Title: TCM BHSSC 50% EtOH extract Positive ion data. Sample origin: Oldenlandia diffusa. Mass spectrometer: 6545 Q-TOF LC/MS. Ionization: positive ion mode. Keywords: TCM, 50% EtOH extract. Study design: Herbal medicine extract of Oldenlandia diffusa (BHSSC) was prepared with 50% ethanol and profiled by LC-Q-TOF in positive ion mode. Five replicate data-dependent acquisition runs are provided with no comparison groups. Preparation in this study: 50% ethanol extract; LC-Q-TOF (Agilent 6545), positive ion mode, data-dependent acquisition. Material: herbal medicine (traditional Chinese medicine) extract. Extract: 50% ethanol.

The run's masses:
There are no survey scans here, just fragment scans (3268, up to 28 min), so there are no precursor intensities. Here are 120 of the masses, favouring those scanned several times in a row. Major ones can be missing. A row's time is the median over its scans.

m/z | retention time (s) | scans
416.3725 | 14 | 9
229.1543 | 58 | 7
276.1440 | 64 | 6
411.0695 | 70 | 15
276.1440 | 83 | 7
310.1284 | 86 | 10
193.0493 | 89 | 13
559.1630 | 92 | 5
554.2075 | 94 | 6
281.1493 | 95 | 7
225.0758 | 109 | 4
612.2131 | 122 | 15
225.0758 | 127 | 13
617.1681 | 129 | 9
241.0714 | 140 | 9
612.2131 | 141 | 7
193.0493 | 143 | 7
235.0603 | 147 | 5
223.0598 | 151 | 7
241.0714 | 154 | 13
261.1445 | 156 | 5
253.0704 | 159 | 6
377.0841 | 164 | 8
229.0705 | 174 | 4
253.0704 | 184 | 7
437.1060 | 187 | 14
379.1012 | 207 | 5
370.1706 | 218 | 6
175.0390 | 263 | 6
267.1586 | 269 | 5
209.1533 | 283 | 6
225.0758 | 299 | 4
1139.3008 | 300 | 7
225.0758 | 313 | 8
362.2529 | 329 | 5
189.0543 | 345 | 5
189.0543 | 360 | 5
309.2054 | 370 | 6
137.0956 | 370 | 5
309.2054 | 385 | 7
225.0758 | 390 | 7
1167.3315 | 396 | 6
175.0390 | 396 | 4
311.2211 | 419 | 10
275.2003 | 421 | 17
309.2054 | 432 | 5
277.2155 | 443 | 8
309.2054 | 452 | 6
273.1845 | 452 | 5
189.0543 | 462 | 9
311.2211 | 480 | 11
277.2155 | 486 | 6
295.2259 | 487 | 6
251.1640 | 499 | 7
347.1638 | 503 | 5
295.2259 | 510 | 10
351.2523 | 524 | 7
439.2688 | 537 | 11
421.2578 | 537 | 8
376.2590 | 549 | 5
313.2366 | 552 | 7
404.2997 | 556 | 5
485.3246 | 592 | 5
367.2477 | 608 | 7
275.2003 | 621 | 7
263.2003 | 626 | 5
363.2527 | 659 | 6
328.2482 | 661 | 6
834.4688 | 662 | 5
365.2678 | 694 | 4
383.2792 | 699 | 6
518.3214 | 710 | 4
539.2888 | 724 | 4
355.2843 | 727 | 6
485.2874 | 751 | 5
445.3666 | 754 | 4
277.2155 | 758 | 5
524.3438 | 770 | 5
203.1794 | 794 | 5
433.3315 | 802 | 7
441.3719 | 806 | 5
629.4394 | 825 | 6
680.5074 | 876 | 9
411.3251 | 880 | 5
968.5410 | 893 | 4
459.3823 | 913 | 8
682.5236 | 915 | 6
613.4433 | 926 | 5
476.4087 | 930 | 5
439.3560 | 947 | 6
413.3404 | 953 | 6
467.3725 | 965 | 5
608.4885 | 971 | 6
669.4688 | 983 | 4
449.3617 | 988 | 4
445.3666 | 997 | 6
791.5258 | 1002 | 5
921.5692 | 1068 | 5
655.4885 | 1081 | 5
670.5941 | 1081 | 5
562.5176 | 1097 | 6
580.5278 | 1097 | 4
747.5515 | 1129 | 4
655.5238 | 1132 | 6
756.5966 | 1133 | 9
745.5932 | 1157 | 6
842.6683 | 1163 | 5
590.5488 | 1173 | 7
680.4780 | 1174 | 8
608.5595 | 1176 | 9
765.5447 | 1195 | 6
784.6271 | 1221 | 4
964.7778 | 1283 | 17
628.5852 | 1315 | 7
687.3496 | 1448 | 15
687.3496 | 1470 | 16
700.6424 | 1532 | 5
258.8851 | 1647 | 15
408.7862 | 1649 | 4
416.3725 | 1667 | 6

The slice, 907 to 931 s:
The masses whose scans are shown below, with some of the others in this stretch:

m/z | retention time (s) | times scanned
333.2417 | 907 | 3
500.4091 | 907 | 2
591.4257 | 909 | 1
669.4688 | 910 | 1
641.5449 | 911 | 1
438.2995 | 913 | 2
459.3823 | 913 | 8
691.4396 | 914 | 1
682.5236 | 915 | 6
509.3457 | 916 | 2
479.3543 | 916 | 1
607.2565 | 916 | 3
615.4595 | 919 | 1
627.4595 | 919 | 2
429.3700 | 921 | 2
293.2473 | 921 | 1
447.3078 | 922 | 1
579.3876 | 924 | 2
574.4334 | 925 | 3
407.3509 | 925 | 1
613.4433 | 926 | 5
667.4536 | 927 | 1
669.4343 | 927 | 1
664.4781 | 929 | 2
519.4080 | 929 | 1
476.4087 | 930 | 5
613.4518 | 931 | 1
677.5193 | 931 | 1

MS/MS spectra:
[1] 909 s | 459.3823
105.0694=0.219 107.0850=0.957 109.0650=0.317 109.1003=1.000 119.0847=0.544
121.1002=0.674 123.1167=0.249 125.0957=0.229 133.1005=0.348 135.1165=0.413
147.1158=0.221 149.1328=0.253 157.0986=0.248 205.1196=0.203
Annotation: Ion formula C30H51O3+; adduct and structure open. Estimated probability 0.99.
Peak assignments:
  105.0694 C8H9+
  107.0850 C8H11+
  109.0650 C7H9O+
  109.1003 C8H13+
  119.0847 C9H11+
  123.1167 C9H15+
  125.0957 C8H13O+
  135.1165 C10H15+
  147.1158 C11H15+

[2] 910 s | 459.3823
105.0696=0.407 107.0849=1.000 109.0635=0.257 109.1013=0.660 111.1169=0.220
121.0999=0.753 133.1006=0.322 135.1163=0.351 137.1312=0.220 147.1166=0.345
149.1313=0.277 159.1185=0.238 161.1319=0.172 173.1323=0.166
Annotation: Likely formula C30H50O3 ([M+H]+, ion C30H51O3+). Estimated probability 0.84.
Peak assignments:
  105.0696 C8H9+
  107.0849 C8H11+
  109.0635 C7H9O+
  109.1013 C8H13+
  111.1169 C8H15+
  135.1163 C10H15+
  137.1312 C10H17+
  147.1166 C11H15+
  149.1313 C11H17+
  161.1319 C12H17+
  173.1323 C13H17+

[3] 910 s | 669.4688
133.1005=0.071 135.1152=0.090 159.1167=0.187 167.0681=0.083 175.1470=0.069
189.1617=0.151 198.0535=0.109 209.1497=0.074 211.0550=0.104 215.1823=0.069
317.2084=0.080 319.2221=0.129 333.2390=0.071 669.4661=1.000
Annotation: Tentative composition C39H66NaO7+. Estimated probability 0.57.
Peak assignments:
  135.1152 C10H15+
  159.1167 C12H15+
  175.1470 C13H19+
  209.1497 C11H22NaO2+
  317.2084 C20H29O3+
  319.2221 C18H32NaO3+
  333.2390 C19H34NaO3+
  669.4661 C39H66NaO7+ (precursor)

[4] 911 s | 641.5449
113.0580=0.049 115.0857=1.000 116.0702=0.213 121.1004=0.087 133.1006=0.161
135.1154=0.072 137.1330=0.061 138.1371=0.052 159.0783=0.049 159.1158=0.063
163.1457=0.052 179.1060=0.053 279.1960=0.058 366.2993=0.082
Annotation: Tentative composition C37H73N2O6+. Estimated probability 0.54.
Peak assignments:
  115.0857 C5H11N2O+
  116.0702 C5H10NO2+
  135.1154 C10H15+
  159.1158 C12H15+
  179.1060 C11H15O2+
  366.2993 C22H40NO3+

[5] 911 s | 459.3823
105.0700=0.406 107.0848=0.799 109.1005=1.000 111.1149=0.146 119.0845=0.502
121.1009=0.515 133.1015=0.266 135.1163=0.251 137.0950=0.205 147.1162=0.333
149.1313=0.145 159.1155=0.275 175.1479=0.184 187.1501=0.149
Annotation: Likely formula C30H50O3 ([M+H]+, ion C30H51O3+). Estimated probability 0.92.
Peak assignments:
  105.0700 C8H9+
  107.0848 C8H11+
  109.1005 C8H13+
  119.0845 C9H11+
  135.1163 C10H15+
  137.0950 C9H13O+
  147.1162 C11H15+
  149.1313 C11H17+
  159.1155 C12H15+
  175.1479 C13H19+

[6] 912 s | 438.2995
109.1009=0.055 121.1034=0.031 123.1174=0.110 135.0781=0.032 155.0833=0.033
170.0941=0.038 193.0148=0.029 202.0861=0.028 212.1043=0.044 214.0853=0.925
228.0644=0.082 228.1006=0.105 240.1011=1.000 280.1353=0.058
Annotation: Likely formula C28H39NO3 ([M+H]+, ion C28H40NO3+). Estimated probability 0.82. Class: Prenol lipids.
Peak assignments:
  109.1009 C8H13+
  214.0853 C13H12NO2+
  228.0644 C13H10NO3+
  228.1006 C14H14NO2+
  240.1011 C15H14NO2+

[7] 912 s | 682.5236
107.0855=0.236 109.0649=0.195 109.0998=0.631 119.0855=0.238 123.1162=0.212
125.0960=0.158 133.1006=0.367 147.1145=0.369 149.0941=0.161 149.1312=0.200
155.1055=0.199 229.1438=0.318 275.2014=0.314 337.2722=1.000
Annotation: Tentative composition C39H72NO8+. Estimated probability 0.81.
Peak assignments:
  107.0855 C8H11+
  109.0649 C7H9O+
  109.0998 C8H13+
  119.0855 C9H11+
  123.1162 C9H15+
  125.0960 C8H13O+
  149.1312 C11H17+
  155.1055 C9H15O2+
  337.2722 C21H37O3+

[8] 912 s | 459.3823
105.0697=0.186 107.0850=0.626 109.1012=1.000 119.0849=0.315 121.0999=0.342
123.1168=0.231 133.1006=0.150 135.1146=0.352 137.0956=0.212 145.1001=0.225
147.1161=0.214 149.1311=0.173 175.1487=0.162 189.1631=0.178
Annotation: Likely formula C30H50O3 ([M+H]+, ion C30H51O3+). Estimated probability 0.93.
Peak assignments:
  105.0697 C8H9+
  107.0850 C8H11+
  109.1012 C8H13+
  119.0849 C9H11+
  123.1168 C9H15+
  137.0956 C9H13O+
  145.1001 C11H13+
  147.1161 C11H15+
  149.1311 C11H17+
  189.1631 C14H21+

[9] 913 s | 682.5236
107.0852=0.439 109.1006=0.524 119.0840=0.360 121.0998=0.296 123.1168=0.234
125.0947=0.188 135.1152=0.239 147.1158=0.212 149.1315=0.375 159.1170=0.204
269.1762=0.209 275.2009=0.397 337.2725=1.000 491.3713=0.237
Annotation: Tentative composition C39H72NO8+. Estimated probability 0.86.
Peak assignments:
  107.0852 C8H11+
  109.1006 C8H13+
  119.0840 C9H11+
  123.1168 C9H15+
  125.0947 C8H13O+
  135.1152 C10H15+
  147.1158 C11H15+
  149.1315 C11H17+
  269.1762 C18H23NO+•
  337.2725 C21H37O3+
  491.3713 C30H51O5+

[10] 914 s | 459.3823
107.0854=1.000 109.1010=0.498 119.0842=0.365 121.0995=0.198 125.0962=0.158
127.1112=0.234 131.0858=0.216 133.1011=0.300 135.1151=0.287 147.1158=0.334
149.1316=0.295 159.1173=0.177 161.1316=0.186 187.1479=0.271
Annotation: Likely formula C30H50O3 ([M+H]+, ion C30H51O3+). Estimated probability 0.91.
Peak assignments:
  107.0854 C8H11+
  109.1010 C8H13+
  119.0842 C9H11+
  125.0962 C8H13O+
  127.1112 C8H15O+
  131.0858 C10H11+
  147.1158 C11H15+
  149.1316 C11H17+
  161.1316 C12H17+
  187.1479 C14H19+

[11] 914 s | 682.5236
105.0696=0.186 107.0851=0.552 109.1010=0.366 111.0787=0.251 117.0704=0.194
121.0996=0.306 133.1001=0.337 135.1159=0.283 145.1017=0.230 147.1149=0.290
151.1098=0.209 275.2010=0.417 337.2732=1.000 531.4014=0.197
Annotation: Tentative composition C39H72NO8+.
Peak assignments:
  105.0696 C8H9+
  107.0851 C8H11+
  109.1010 C8H13+
  135.1159 C10H15+
  337.2732 C21H37O3+

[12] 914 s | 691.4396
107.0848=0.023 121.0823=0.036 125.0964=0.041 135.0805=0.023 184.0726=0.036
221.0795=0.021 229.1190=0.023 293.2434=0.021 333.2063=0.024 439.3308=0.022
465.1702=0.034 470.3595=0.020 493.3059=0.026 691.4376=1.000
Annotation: Low-mass fragments fit 107.0848 C8H11+.

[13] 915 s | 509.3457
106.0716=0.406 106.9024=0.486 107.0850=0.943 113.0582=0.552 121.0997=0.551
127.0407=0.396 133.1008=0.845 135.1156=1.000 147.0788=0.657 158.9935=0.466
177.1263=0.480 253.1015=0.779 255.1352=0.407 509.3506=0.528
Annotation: Low-mass fragments fit 135.1156 C10H15+, 107.0850 C8H11+.

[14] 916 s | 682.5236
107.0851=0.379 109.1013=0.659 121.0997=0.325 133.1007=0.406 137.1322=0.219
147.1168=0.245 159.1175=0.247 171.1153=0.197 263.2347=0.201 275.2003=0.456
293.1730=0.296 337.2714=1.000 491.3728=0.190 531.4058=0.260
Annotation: Tentative composition C39H72NO8+. Estimated probability 0.81.
Peak assignments:
  107.0851 C8H11+
  109.1013 C8H13+
  137.1322 C10H17+
  147.1168 C11H15+
  171.1153 C13H15+
  263.2347 C18H31O+
  293.1730 C17H25O4+
  337.2714 C21H37O3+

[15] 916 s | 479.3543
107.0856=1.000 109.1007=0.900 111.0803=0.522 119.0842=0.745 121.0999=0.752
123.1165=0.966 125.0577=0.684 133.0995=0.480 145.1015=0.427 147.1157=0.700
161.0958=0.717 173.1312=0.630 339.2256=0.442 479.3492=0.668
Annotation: Low-mass fragments fit 173.1312 C13H17+, 147.1157 C11H15+, 123.1165 C9H15+, 111.0803 C7H11O+, 109.1007 C8H13+, 107.0856 C8H11+.

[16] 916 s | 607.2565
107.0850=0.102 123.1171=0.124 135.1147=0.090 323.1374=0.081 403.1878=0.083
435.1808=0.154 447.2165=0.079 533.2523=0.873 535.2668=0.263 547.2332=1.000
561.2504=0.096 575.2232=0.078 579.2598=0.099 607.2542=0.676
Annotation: Precursor loses C2H4O2 to 547.2332. Low-mass fragments fit 107.0850 C8H11+. Formula candidates: C32H39N4O6S+, score 0.11.

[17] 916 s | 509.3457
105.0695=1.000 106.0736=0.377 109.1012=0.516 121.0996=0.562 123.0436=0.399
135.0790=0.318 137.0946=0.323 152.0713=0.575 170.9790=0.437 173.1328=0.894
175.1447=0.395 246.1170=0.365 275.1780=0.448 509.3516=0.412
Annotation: Tentative composition C29H49O7+.

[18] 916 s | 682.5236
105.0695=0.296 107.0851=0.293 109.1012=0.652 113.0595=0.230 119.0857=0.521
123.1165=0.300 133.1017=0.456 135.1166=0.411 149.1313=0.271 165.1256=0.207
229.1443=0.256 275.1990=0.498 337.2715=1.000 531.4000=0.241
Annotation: Tentative composition C39H72NO8+. Estimated probability 0.79.
Peak assignments:
  105.0695 C8H9+
  107.0851 C8H11+
  109.1012 C8H13+
  113.0595 C6H9O2+
  119.0857 C9H11+
  123.1165 C9H15+
  135.1166 C10H15+
  149.1313 C11H17+
  165.1256 C11H17O+
  229.1443 C15H19NO+•
  275.1990 C18H27O2+
  337.2715 C21H37O3+

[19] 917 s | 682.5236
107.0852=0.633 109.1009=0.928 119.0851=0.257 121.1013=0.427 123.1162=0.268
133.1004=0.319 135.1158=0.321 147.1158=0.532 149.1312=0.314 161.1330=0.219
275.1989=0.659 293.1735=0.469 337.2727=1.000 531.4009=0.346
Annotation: Tentative composition C39H72NO8+.
Peak assignments:
  107.0852 C8H11+
  109.1009 C8H13+
  119.0851 C9H11+
  123.1162 C9H15+
  135.1158 C10H15+
  147.1158 C11H15+
  149.1312 C11H17+
  275.1989 C18H27O2+
  293.1735 C17H25O4+
  337.2727 C21H37O3+

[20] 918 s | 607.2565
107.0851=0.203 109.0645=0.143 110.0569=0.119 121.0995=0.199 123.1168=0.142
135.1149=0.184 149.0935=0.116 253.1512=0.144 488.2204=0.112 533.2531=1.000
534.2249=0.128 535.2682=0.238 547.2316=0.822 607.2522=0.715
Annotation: Low-mass fragments fit 109.0645 C7H9O+, 107.0851 C8H11+.

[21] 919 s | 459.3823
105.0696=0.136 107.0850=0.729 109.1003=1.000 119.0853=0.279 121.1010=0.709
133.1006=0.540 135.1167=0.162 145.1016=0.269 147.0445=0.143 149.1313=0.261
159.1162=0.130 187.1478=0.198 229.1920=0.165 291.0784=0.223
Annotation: Likely formula C30H50O3 ([M+H]+, ion C30H51O3+). Estimated probability 0.83.
Peak assignments:
  105.0696 C8H9+
  107.0850 C8H11+
  109.1003 C8H13+
  119.0853 C9H11+
  135.1167 C10H15+
  149.1313 C11H17+
  159.1162 C12H15+
  187.1478 C14H19+

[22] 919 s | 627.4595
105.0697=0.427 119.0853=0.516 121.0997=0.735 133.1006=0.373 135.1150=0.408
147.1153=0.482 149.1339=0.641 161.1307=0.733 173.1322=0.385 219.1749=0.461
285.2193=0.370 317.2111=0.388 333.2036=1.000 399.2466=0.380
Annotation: Low-mass fragments fit 173.1322 C13H17+, 119.0853 C9H11+, 105.0697 C8H9+.

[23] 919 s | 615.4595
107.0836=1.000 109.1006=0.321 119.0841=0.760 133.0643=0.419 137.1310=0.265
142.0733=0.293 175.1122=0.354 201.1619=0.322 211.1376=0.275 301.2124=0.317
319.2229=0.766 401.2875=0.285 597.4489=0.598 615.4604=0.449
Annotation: Tentative composition C38H63O6+.

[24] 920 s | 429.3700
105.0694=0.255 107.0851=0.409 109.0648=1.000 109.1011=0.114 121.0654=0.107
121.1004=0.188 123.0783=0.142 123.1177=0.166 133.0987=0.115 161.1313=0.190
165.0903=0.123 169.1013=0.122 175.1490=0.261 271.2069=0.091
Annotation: Low-mass fragments fit 165.0903 C10H13O2+, 161.1313 C12H17+, 109.1011 C8H13+, 109.0648 C7H9O+, 107.0851 C8H11+, 105.0694 C8H9+.

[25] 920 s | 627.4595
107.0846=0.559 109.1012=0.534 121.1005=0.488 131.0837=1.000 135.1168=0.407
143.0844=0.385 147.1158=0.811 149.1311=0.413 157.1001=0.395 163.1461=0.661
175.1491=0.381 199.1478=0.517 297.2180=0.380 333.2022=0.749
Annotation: Low-mass fragments fit 157.1001 C12H13+, 149.1311 C11H17+, 147.1158 C11H15+, 143.0844 C11H11+, 109.1012 C8H13+, 107.0846 C8H11+.

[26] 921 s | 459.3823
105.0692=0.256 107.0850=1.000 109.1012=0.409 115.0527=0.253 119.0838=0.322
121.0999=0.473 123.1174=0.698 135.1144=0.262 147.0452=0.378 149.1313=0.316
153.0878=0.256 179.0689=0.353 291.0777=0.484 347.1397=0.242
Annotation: Ion formula C30H51O3+; adduct and structure open. Estimated probability 1.00. Class: Prenol lipids.
Peak assignments:
  105.0692 C8H9+
  107.0850 C8H11+
  109.1012 C8H13+
  115.0527 C9H7+
  149.1313 C11H17+
  179.0689 C10H11O3+

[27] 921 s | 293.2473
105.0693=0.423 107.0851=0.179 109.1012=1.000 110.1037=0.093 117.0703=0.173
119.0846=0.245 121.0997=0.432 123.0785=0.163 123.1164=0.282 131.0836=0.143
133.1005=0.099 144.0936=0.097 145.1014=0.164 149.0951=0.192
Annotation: Low-mass fragments fit 149.0951 C10H13O+, 123.1164 C9H15+, 119.0846 C9H11+, 109.1012 C8H13+, 107.0851 C8H11+, 105.0693 C8H9+.

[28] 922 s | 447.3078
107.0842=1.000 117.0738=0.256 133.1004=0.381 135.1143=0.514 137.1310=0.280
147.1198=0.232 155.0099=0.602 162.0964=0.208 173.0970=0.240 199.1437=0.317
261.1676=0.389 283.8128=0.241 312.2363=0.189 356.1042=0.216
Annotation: Unassigned.

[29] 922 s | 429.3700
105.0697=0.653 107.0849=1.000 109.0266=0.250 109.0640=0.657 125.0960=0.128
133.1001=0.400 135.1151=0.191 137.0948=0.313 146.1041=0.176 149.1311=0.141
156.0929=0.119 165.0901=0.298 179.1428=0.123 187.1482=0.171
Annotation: Low-mass fragments fit 149.1311 C11H17+, 125.0960 C8H13O+, 109.0640 C7H9O+, 107.0849 C8H11+, 105.0697 C8H9+.

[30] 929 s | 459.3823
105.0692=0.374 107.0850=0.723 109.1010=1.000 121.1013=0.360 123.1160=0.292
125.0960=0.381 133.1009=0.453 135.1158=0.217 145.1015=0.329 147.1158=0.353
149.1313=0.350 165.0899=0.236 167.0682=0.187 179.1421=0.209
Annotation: Likely formula C30H50O3 ([M+H]+, ion C30H51O3+). Estimated probability 0.83.
Peak assignments:
  105.0692 C8H9+
  107.0850 C8H11+
  109.1010 C8H13+
  123.1160 C9H15+
  125.0960 C8H13O+
  135.1158 C10H15+
  147.1158 C11H15+
  149.1313 C11H17+
  165.0899 C10H13O2+
  179.1421 C12H19O+

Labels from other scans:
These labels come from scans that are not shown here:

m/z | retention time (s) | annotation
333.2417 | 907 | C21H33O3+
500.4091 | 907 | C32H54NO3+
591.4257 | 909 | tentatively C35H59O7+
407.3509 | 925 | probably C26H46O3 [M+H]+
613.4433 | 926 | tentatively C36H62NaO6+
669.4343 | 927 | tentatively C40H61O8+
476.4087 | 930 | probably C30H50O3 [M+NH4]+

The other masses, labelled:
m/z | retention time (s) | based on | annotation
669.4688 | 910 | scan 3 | tentatively C39H66NaO7+
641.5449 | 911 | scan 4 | tentatively C37H73N2O6+
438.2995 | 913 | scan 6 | probably C28H39NO3 [M+H]+
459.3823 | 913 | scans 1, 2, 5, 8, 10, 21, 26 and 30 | probably C30H50O3 [M+H]+
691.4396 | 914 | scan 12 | not assigned
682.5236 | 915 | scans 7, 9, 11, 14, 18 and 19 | tentatively C39H72NO8+
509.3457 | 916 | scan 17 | tentatively C29H49O7+
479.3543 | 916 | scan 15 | not assigned
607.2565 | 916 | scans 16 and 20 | not assigned
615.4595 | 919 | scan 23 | tentatively C38H63O6+
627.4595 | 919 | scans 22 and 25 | not assigned
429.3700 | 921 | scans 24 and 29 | not assigned
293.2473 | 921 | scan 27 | not assigned
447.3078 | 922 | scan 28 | not assigned
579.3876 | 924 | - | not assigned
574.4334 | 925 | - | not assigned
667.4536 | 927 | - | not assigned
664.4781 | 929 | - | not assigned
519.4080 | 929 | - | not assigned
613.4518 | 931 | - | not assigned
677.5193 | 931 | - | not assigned